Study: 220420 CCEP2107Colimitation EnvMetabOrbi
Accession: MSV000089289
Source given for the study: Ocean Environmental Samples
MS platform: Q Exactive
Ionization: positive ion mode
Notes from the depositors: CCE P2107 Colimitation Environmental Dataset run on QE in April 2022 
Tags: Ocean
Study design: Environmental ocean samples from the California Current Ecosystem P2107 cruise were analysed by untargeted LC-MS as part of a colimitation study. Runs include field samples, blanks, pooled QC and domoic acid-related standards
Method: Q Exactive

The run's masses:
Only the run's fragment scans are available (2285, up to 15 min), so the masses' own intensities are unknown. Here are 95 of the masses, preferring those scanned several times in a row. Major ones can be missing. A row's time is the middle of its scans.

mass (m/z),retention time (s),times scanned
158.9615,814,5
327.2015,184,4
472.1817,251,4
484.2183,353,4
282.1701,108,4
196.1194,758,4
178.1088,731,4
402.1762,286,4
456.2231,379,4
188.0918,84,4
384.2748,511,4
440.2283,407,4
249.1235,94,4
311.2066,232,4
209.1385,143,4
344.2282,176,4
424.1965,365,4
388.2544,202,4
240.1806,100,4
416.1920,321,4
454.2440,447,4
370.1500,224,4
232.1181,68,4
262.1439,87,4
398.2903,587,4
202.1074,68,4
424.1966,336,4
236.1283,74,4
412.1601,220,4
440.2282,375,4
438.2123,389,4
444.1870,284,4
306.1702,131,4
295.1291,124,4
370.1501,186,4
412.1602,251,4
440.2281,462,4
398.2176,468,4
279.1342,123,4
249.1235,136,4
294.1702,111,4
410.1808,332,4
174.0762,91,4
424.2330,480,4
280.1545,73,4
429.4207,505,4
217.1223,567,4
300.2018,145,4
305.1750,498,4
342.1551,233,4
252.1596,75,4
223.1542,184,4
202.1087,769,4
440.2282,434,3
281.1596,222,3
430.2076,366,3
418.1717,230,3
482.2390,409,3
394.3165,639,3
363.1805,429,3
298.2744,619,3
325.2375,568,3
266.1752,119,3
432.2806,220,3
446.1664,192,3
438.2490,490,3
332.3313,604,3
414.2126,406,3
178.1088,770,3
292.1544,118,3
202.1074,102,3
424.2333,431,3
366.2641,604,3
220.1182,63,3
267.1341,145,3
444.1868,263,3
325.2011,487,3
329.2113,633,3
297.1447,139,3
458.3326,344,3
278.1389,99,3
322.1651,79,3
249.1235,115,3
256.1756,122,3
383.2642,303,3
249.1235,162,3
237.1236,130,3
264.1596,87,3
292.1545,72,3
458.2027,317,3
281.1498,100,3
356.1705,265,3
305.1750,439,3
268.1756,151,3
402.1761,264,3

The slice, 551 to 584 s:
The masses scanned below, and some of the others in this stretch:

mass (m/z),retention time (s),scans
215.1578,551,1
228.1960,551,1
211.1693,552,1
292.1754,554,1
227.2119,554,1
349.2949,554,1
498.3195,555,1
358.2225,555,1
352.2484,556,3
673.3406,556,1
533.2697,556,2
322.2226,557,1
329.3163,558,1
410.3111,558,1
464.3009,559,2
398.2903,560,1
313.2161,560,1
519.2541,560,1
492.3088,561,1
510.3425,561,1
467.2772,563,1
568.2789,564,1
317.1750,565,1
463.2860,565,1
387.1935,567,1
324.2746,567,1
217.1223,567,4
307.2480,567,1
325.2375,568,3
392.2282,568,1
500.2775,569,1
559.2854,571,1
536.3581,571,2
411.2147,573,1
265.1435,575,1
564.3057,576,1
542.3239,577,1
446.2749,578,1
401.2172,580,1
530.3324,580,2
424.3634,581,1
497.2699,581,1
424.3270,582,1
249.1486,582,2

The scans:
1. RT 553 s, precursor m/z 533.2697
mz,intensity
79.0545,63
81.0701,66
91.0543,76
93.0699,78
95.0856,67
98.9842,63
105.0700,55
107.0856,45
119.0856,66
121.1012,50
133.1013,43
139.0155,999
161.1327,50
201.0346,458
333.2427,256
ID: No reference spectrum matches. Formula candidates: C26H46O7PS+ 0.10. Low-mass fragments fit 161.1327 C12H17+, 119.0856 C9H11+, 105.0700 C8H9+, 95.0856 C7H11+, 93.0699 C7H9+, 91.0543 C7H7+, 81.0701 C6H9+, 79.0545 C6H7+.

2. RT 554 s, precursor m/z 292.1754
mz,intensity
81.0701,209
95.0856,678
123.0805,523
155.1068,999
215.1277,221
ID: Composition C13H26NO6+; not identified further.
Annotated peaks:
81.0701 = C6H9+
95.0856 = C7H11+ (C6H15NO6 lost)
123.0805 = C8H11O+
155.1068 = C9H15O2+ (C4H11NO4 lost)
215.1277 = C11H19O4+ (C2H7NO2 lost)

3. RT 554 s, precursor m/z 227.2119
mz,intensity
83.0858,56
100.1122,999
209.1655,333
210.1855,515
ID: Likely formula C13H26N2O ([M+H]+, ion C13H27N2O+).
Annotated peaks:
83.0858 = C6H11+ (C7H16N2O lost)
100.1122 = C6H14N+ (C7H13NO lost)
210.1855 = C13H24NO+ (NH3 lost)

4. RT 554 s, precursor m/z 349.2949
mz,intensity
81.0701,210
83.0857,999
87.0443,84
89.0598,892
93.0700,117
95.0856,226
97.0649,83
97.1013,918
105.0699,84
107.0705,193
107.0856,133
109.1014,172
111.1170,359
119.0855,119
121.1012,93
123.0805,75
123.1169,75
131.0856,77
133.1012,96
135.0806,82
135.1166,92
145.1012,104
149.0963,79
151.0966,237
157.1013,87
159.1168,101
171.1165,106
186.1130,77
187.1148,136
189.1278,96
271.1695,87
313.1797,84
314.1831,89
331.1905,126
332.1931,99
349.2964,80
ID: Best ion formula, uncertain: C19H41O5+.
Annotated peaks:
81.0701 = C6H9+
83.0857 = C6H11+
87.0443 = C4H7O2+
93.0700 = C7H9+
95.0856 = C7H11+
97.0649 = C6H9O+
97.1013 = C7H13+
105.0699 = C8H9+
107.0705 = C4H11O3+
107.0856 = C8H11+
109.1014 = C8H13+
111.1170 = C8H15+
119.0855 = C9H11+
121.1012 = C9H13+
123.0805 = C8H11O+
123.1169 = C9H15+
131.0856 = C10H11+
133.1012 = C10H13+
135.0806 = C9H11O+
135.1166 = C10H15+
145.1012 = C11H13+
149.0963 = C10H13O+
151.0966 = C6H15O4+ (C13H26O lost)
159.1168 = C12H15+
349.2964 = C19H41O5+ precursor

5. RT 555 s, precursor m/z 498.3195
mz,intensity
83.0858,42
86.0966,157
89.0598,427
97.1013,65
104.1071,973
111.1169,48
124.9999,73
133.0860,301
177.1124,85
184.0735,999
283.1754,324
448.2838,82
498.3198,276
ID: A weak lead: LPC 15:0;O, C23H48NO8P, [M+H]+.
Annotated peaks:
83.0858 = C6H11+
86.0966 = C5H12N+
89.0598 = C4H9O2+
97.1013 = C7H13+
104.1071 = C5H14NO+
111.1169 = C8H15+
124.9999 = C2H6O4P+
133.0860 = C6H13O3+
177.1124 = C8H17O4+
184.0735 = C5H15NO4P+
448.2838 = C22H43NO6P+
498.3198 = C23H49NO8P+ precursor

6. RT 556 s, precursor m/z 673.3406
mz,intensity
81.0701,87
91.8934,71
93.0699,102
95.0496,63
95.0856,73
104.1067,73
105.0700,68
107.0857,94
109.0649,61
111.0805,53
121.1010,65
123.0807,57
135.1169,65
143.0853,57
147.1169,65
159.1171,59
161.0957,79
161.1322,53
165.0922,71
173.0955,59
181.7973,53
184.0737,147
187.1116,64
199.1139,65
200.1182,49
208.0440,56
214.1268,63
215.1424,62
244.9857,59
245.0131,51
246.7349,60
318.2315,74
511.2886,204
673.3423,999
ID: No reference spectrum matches. Formula: undetermined. Losses from the precursor: C6H10O5 to 511.2886. Low-mass fragments fit 161.1322 C12H17+, 159.1171 C12H15+, 147.1169 C11H15+, 143.0853 C11H11+, 135.1169 C10H15+, 123.0807 C8H11O+, 121.1010 C9H13+, 111.0805 C7H11O+, 109.0649 C7H9O+, 107.0857 C8H11+, 105.0700 C8H9+, 104.1067 C5H14NO+, 95.0856 C7H11+, 95.0496 C6H7O+, 93.0699 C7H9+, 81.0701 C6H9+. Often a marker: 104.1067 (choline); isomers are possible.

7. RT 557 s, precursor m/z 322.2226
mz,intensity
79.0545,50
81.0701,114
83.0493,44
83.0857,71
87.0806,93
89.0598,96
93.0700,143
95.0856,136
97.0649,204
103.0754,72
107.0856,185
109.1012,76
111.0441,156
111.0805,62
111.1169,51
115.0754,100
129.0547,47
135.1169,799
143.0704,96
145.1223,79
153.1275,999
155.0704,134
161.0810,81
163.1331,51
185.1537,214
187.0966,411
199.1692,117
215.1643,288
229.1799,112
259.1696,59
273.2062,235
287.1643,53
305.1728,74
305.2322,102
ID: Likely formula C15H28O6 ([M+NH4]+, ion C15H32NO6+).
Annotated peaks:
79.0545 = C6H7+
81.0701 = C6H9+
83.0493 = C5H7O+
83.0857 = C6H11+
87.0806 = C5H11O+
89.0598 = C4H9O2+
93.0700 = C7H9+
95.0856 = C7H11+
97.0649 = C6H9O+
103.0754 = C5H11O2+
107.0856 = C8H11+
109.1012 = C8H13+
111.0441 = C6H7O2+
111.0805 = C7H11O+
111.1169 = C8H15+
115.0754 = C6H11O2+
129.0547 = C6H9O3+
135.1169 = C10H15+
143.0704 = C7H11O3+
145.1223 = C8H17O2+ (C7H15NO4 lost)
153.1275 = C10H17O+
155.0704 = C8H11O3+
161.0810 = C7H13O4+ (C8H19NO2 lost)
163.1331 = C8H19O3+ (C7H13NO3 lost)
185.1537 = C11H21O2+ (C4H11NO4 lost)
199.1692 = C12H23O2+ (C3H9NO4 lost)
215.1643 = C12H23O3+ (C3H9NO3 lost)
229.1799 = C13H25O3+ (C2H7NO3 lost)

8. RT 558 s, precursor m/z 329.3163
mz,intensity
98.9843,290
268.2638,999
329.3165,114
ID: [M+H]+ of C19H40N2O2; a weak lead is N,N-dimethyl-3-(tetradecanoylamino)propan-1-amine oxide, CCCCCCCCCCCCCC(=O)NCCC[N+](C)(C)[O-] or something close to it. Likely class: Fatty Acyls.
Annotated peaks:
268.2638 = C17H34NO+ (C2H7NO lost)
329.3165 = C19H41N2O2+ precursor

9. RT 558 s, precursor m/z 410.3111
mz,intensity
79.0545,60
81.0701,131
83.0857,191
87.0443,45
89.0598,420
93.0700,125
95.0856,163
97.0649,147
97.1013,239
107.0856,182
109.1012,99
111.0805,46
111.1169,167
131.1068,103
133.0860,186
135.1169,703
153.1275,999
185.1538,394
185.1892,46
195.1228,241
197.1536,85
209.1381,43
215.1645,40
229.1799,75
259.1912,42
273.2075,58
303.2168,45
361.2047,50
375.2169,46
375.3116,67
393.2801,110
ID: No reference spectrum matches. Formula candidates: C20H44NO7+ 0.65. If right, neutral C20H40O7, [M+NH4]+. If C20H44NO7+: fragment formulas: 215.1645 C12H23O3+, 209.1381 C9H21O5+, 197.1536 C12H21O2+, 195.1228 C8H19O5+, 185.1892 C12H25O+, 185.1538 C11H21O2+, 153.1275 C10H17O+, 135.1169 C10H15+, 133.0860 C6H13O3+, 131.1068 C7H15O2+, 111.1169 C8H15+, 111.0805 C7H11O+, 109.1012 C8H13+, 107.0856 C8H11+, 97.1013 C7H13+, 97.0649 C6H9O+, 95.0856 C7H11+, 93.0700 C7H9+, 89.0598 C4H9O2+, 87.0443 C4H7O2+, 83.0857 C6H11+, 81.0701 C6H9+, 79.0545 C6H7+.

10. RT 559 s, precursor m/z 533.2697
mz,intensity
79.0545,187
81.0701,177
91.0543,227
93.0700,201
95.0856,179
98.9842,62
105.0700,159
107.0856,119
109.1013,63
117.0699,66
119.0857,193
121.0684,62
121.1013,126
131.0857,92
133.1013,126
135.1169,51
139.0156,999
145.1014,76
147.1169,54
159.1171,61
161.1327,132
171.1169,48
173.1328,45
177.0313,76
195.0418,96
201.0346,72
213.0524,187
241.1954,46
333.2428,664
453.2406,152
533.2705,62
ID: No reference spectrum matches. Formula candidates: C26H46O7PS+ 0.10. Low-mass fragments fit 161.1327 C12H17+, 159.1171 C12H15+, 147.1169 C11H15+, 145.1014 C11H13+, 135.1169 C10H15+, 133.1013 C10H13+, 131.0857 C10H11+, 121.1013 C9H13+, 119.0857 C9H11+, 117.0699 C9H9+, 109.1013 C8H13+, 107.0856 C8H11+, 105.0700 C8H9+, 95.0856 C7H11+, 93.0700 C7H9+, 91.0543 C7H7+, 81.0701 C6H9+, 79.0545 C6H7+. Often a marker: 91.0543 (benzyl or tropylium); isomers are possible.

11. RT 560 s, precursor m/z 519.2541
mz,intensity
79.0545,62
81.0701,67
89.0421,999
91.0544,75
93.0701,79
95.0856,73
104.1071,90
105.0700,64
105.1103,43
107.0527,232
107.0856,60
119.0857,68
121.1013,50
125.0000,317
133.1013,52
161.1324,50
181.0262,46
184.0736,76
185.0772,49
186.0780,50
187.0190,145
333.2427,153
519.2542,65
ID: Best ion formula, uncertain: C25H44O7PS+.
Annotated peaks:
79.0545 = C6H7+
81.0701 = C6H9+
89.0421 = C4H9S+
91.0544 = C7H7+
93.0701 = C7H9+
95.0856 = C7H11+
105.0700 = C8H9+
107.0527 = C4H11OS+
107.0856 = C8H11+
119.0857 = C9H11+
121.1013 = C9H13+
125.0000 = C2H6O4P+
133.1013 = C10H13+
161.1324 = C12H17+
181.0262 = C5H10O5P+
333.2427 = C21H33O3+ (C4H11O4PS lost)
519.2542 = C25H44O7PS+ precursor

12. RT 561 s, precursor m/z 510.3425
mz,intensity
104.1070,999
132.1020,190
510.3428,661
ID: Likely LDGCC 18:4, CCC=CCC=CCC=CCC=CCCCCC(=O)OCC(O)COC(OCC[N+](C)(C)C)C(=O)[O-] or a close isomer (C28H47NO7, [M+H]+). Likely class: Fatty Acyls.
Annotated peaks:
104.1070 = C5H14NO+
132.1020 = C6H14NO2+
510.3428 = C28H48NO7+ precursor

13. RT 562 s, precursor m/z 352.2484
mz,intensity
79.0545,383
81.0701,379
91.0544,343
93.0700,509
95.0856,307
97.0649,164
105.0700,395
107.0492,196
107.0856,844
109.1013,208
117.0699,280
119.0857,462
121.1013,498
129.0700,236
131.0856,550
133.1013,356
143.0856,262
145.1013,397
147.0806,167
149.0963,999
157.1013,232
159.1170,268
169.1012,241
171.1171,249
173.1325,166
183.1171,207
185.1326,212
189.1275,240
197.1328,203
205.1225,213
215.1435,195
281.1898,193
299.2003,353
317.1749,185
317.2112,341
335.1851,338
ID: A weak lead: FA 20:5;O2, C20H30O4, [M+NH4]+.
Annotated peaks:
79.0545 = C6H7+
81.0701 = C6H9+
91.0544 = C7H7+
93.0700 = C7H9+
95.0856 = C7H11+
97.0649 = C6H9O+
105.0700 = C8H9+
107.0492 = C7H7O+
107.0856 = C8H11+
109.1013 = C8H13+
117.0699 = C9H9+
119.0857 = C9H11+
121.1013 = C9H13+
129.0700 = C10H9+
131.0856 = C10H11+
133.1013 = C10H13+
143.0856 = C11H11+
145.1013 = C11H13+
147.0806 = C10H11O+
149.0963 = C10H13O+
157.1013 = C12H13+
159.1170 = C12H15+ (C8H19NO4 lost)
169.1012 = C13H13+
171.1171 = C13H15+
173.1325 = C13H17+ (C7H17NO4 lost)
183.1171 = C14H15+
185.1326 = C14H17+
189.1275 = C13H17O+ (C7H17NO3 lost)
205.1225 = C13H17O2+ (C7H17NO2 lost)
281.1898 = C20H25O+
299.2003 = C20H27O2+ (2 H2O + NH3 lost)
317.2112 = C20H29O3+ (H2O + NH3 lost)

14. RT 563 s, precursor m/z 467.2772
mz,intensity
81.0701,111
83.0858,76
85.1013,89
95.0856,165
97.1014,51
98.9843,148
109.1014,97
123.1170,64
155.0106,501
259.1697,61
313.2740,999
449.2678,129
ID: Best ion formula, uncertain: C22H44O8P+. Likely class: Glycerophospholipids.
Annotated peaks:
81.0701 = C6H9+
83.0858 = C6H11+
85.1013 = C6H13+
95.0856 = C7H11+
97.1014 = C7H13+
98.9843 = H4O4P+
109.1014 = C8H13+
123.1170 = C9H15+
155.0106 = C3H8O5P+
313.2740 = C19H37O3+ (C3H7O5P lost)
449.2678 = C22H42O7P+ (H2O lost)

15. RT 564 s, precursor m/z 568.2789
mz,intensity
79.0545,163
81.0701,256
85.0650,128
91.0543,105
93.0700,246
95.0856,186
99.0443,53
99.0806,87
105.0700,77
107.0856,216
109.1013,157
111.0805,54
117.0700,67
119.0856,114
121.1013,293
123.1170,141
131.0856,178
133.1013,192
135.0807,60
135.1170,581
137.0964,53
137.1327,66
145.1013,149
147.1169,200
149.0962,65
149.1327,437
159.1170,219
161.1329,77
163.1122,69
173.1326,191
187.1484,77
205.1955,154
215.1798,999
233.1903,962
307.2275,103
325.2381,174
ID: A weak lead: SQMG 16:3, C25H42O11S, [M+NH4]+.
Annotated peaks:
79.0545 = C6H7+
81.0701 = C6H9+
85.0650 = C5H9O+
91.0543 = C7H7+
93.0700 = C7H9+
95.0856 = C7H11+
99.0443 = C5H7O2+
99.0806 = C6H11O+
105.0700 = C8H9+
107.0856 = C8H11+
109.1013 = C8H13+
111.0805 = C7H11O+
117.0700 = C9H9+
119.0856 = C9H11+
121.1013 = C9H13+
123.1170 = C9H15+
131.0856 = C10H11+
133.1013 = C10H13+
135.0807 = C9H11O+
135.1170 = C10H15+
137.0964 = C9H13O+
137.1327 = C10H17+
145.1013 = C11H13+
147.1169 = C11H15+
149.0962 = C10H13O+
149.1327 = C11H17+
159.1170 = C12H15+
161.1329 = C12H17+
163.1122 = C11H15O+
173.1326 = C13H17+
187.1484 = C14H19+
205.1955 = C15H25+
215.1798 = C16H23+
233.1903 = C16H25O+
307.2275 = C19H31O3+
325.2381 = C19H33O4+

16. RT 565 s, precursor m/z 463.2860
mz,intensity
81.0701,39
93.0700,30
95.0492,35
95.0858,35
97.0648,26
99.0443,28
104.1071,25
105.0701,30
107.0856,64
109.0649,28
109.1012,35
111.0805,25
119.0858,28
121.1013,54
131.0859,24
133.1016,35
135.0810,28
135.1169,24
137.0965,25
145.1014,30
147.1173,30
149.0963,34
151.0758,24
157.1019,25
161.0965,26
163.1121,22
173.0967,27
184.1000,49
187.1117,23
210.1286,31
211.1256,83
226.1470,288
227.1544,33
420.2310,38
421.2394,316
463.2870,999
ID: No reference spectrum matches. Formula: undetermined. Losses from the precursor: C3H6 to 421.2394. Low-mass fragments fit 163.1121 C11H15O+, 151.0758 C9H11O2+, 149.0963 C10H13O+, 147.1173 C11H15+, 145.1014 C11H13+, 137.0965 C9H13O+, 135.1169 C10H15+, 135.0810 C9H11O+, 133.1016 C10H13+, 131.0859 C10H11+, 121.1013 C9H13+, 119.0858 C9H11+, 111.0805 C7H11O+, 109.1012 C8H13+, 109.0649 C7H9O+, 107.0856 C8H11+, 105.0701 C8H9+, 104.1071 C5H14NO+, 99.0443 C5H7O2+, 97.0648 C6H9O+, 95.0858 C7H11+, 95.0492 C6H7O+, 93.0700 C7H9+, 81.0701 C6H9+.

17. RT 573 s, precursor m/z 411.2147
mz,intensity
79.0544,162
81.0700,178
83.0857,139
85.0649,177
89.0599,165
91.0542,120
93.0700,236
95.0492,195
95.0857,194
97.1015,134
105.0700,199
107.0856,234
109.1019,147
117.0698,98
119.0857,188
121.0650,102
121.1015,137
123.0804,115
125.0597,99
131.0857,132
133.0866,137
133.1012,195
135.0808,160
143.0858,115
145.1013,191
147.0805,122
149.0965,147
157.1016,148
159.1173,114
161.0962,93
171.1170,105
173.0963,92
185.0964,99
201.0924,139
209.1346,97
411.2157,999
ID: Best ion formula, uncertain: C23H32NaO5+.
Annotated peaks:
79.0544 = C6H7+
81.0700 = C6H9+
83.0857 = C6H11+
85.0649 = C5H9O+
91.0542 = C7H7+
93.0700 = C7H9+
95.0492 = C6H7O+
95.0857 = C7H11+
97.1015 = C7H13+
105.0700 = C8H9+
107.0856 = C8H11+
109.1019 = C8H13+
117.0698 = C9H9+
119.0857 = C9H11+
121.0650 = C8H9O+
121.1015 = C9H13+
123.0804 = C8H11O+
125.0597 = C7H9O2+
131.0857 = C10H11+
133.1012 = C10H13+
135.0808 = C9H11O+
143.0858 = C11H11+
145.1013 = C11H13+
147.0805 = C10H11O+
149.0965 = C10H13O+
157.1016 = C12H13+
159.1173 = C12H15+
161.0962 = C11H13O+
171.1170 = C13H15+
173.0963 = C12H13O+
185.0964 = C13H13O+
411.2157 = C23H32NaO5+ precursor

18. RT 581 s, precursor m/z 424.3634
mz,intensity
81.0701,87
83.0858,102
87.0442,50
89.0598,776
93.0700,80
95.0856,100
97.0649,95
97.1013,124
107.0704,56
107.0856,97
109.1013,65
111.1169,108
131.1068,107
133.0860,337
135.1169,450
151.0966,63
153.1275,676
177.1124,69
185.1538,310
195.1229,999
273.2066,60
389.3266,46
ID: [M+NH4]+ of C22H46O6; a weak lead is Laureth-5, CCCCCCCCCCCCOCCOCCOCCOCCOCCO or something close to it.
Annotated peaks:
81.0701 = C6H9+
83.0858 = C6H11+
87.0442 = C4H7O2+
93.0700 = C7H9+
95.0856 = C7H11+
97.0649 = C6H9O+
97.1013 = C7H13+
107.0704 = C4H11O3+
107.0856 = C8H11+
109.1013 = C8H13+
111.1169 = C8H15+
131.1068 = C7H15O2+
135.1169 = C10H15+
151.0966 = C6H15O4+
153.1275 = C10H17O+
185.1538 = C11H21O2+
195.1229 = C8H19O5+
389.3266 = C22H45O5+ (H2O + NH3 lost)

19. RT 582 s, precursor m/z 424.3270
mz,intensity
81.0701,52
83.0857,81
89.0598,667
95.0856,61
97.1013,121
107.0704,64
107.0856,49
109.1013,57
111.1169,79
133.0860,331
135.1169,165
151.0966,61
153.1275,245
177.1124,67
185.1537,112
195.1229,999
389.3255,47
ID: Likely formula C21H42O7 ([M+NH4]+, ion C21H46NO7+).
Annotated peaks:
81.0701 = C6H9+
83.0857 = C6H11+
89.0598 = C4H9O2+
95.0856 = C7H11+
97.1013 = C7H13+
107.0704 = C4H11O3+
107.0856 = C8H11+
109.1013 = C8H13+
111.1169 = C8H15+
133.0860 = C6H13O3+
135.1169 = C10H15+
151.0966 = C6H15O4+
153.1275 = C10H17O+
177.1124 = C8H17O4+
185.1537 = C11H21O2+
195.1229 = C8H19O5+

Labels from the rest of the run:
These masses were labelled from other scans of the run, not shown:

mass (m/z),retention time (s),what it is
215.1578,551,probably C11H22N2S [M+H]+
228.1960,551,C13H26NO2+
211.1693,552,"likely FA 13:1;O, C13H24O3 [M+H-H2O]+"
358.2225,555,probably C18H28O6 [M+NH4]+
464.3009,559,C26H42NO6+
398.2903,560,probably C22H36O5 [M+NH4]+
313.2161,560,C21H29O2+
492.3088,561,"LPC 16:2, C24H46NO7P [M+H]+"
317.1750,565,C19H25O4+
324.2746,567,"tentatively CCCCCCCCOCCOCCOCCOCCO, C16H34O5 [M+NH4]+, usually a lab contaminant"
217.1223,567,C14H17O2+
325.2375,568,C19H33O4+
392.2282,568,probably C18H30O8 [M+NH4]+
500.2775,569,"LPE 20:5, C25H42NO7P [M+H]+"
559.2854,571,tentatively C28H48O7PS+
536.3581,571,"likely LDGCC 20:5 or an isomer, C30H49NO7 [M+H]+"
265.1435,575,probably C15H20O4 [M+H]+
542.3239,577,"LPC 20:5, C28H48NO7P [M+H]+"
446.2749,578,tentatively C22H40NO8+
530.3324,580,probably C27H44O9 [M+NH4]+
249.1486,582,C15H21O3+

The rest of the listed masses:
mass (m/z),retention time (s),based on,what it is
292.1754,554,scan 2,C13H26NO6+
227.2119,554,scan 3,probably C13H26N2O [M+H]+
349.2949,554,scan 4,tentatively C19H41O5+
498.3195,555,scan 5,"tentatively LPC 15:0;O, C23H48NO8P [M+H]+"
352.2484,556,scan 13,"tentatively FA 20:5;O2, C20H30O4 [M+NH4]+"
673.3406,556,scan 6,unknown
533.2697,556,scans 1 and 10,unknown
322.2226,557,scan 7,probably C15H28O6 [M+NH4]+
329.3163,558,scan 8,"tentatively N,N-dimethyl-3-(tetradecanoylamino)propan-1-amine oxide or an isomer, C19H40N2O2 [M+H]+, usually a lab contaminant"
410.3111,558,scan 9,unknown
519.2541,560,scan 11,tentatively C25H44O7PS+
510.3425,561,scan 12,"likely LDGCC 18:4 or an isomer, C28H47NO7 [M+H]+"
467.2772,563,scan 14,tentatively C22H44O8P+
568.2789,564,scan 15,"tentatively SQMG 16:3, C25H42O11S [M+NH4]+"
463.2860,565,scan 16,unknown
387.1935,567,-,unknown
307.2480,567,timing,"probably [M+H]+ of the molecule that gives 324.2746 (tentatively CCCCCCCCOCCOCCOCCOCCO), usually a lab contaminant"
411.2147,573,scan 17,tentatively C23H32NaO5+
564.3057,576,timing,probably [M+Na]+ of the molecule that gives 542.3239 (LPC 20:5)
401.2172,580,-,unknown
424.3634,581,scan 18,"tentatively Laureth-5 or an isomer, C22H46O6 [M+NH4]+, usually a lab contaminant"
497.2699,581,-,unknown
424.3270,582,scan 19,probably C21H42O7 [M+NH4]+

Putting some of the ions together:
- At 567 s, 2 masses probably come from one molecule, tentatively CCCCCCCCOCCOCCOCCOCCO (C16H34O5), usually a lab contaminant: 324.2746 [M+NH4]+ and 307.2480 [M+H]+.
- At 577 s, 2 masses probably come from one molecule, LPC 20:5 (C28H48NO7P): 542.3239 [M+H]+ and 564.3057 [M+Na]+.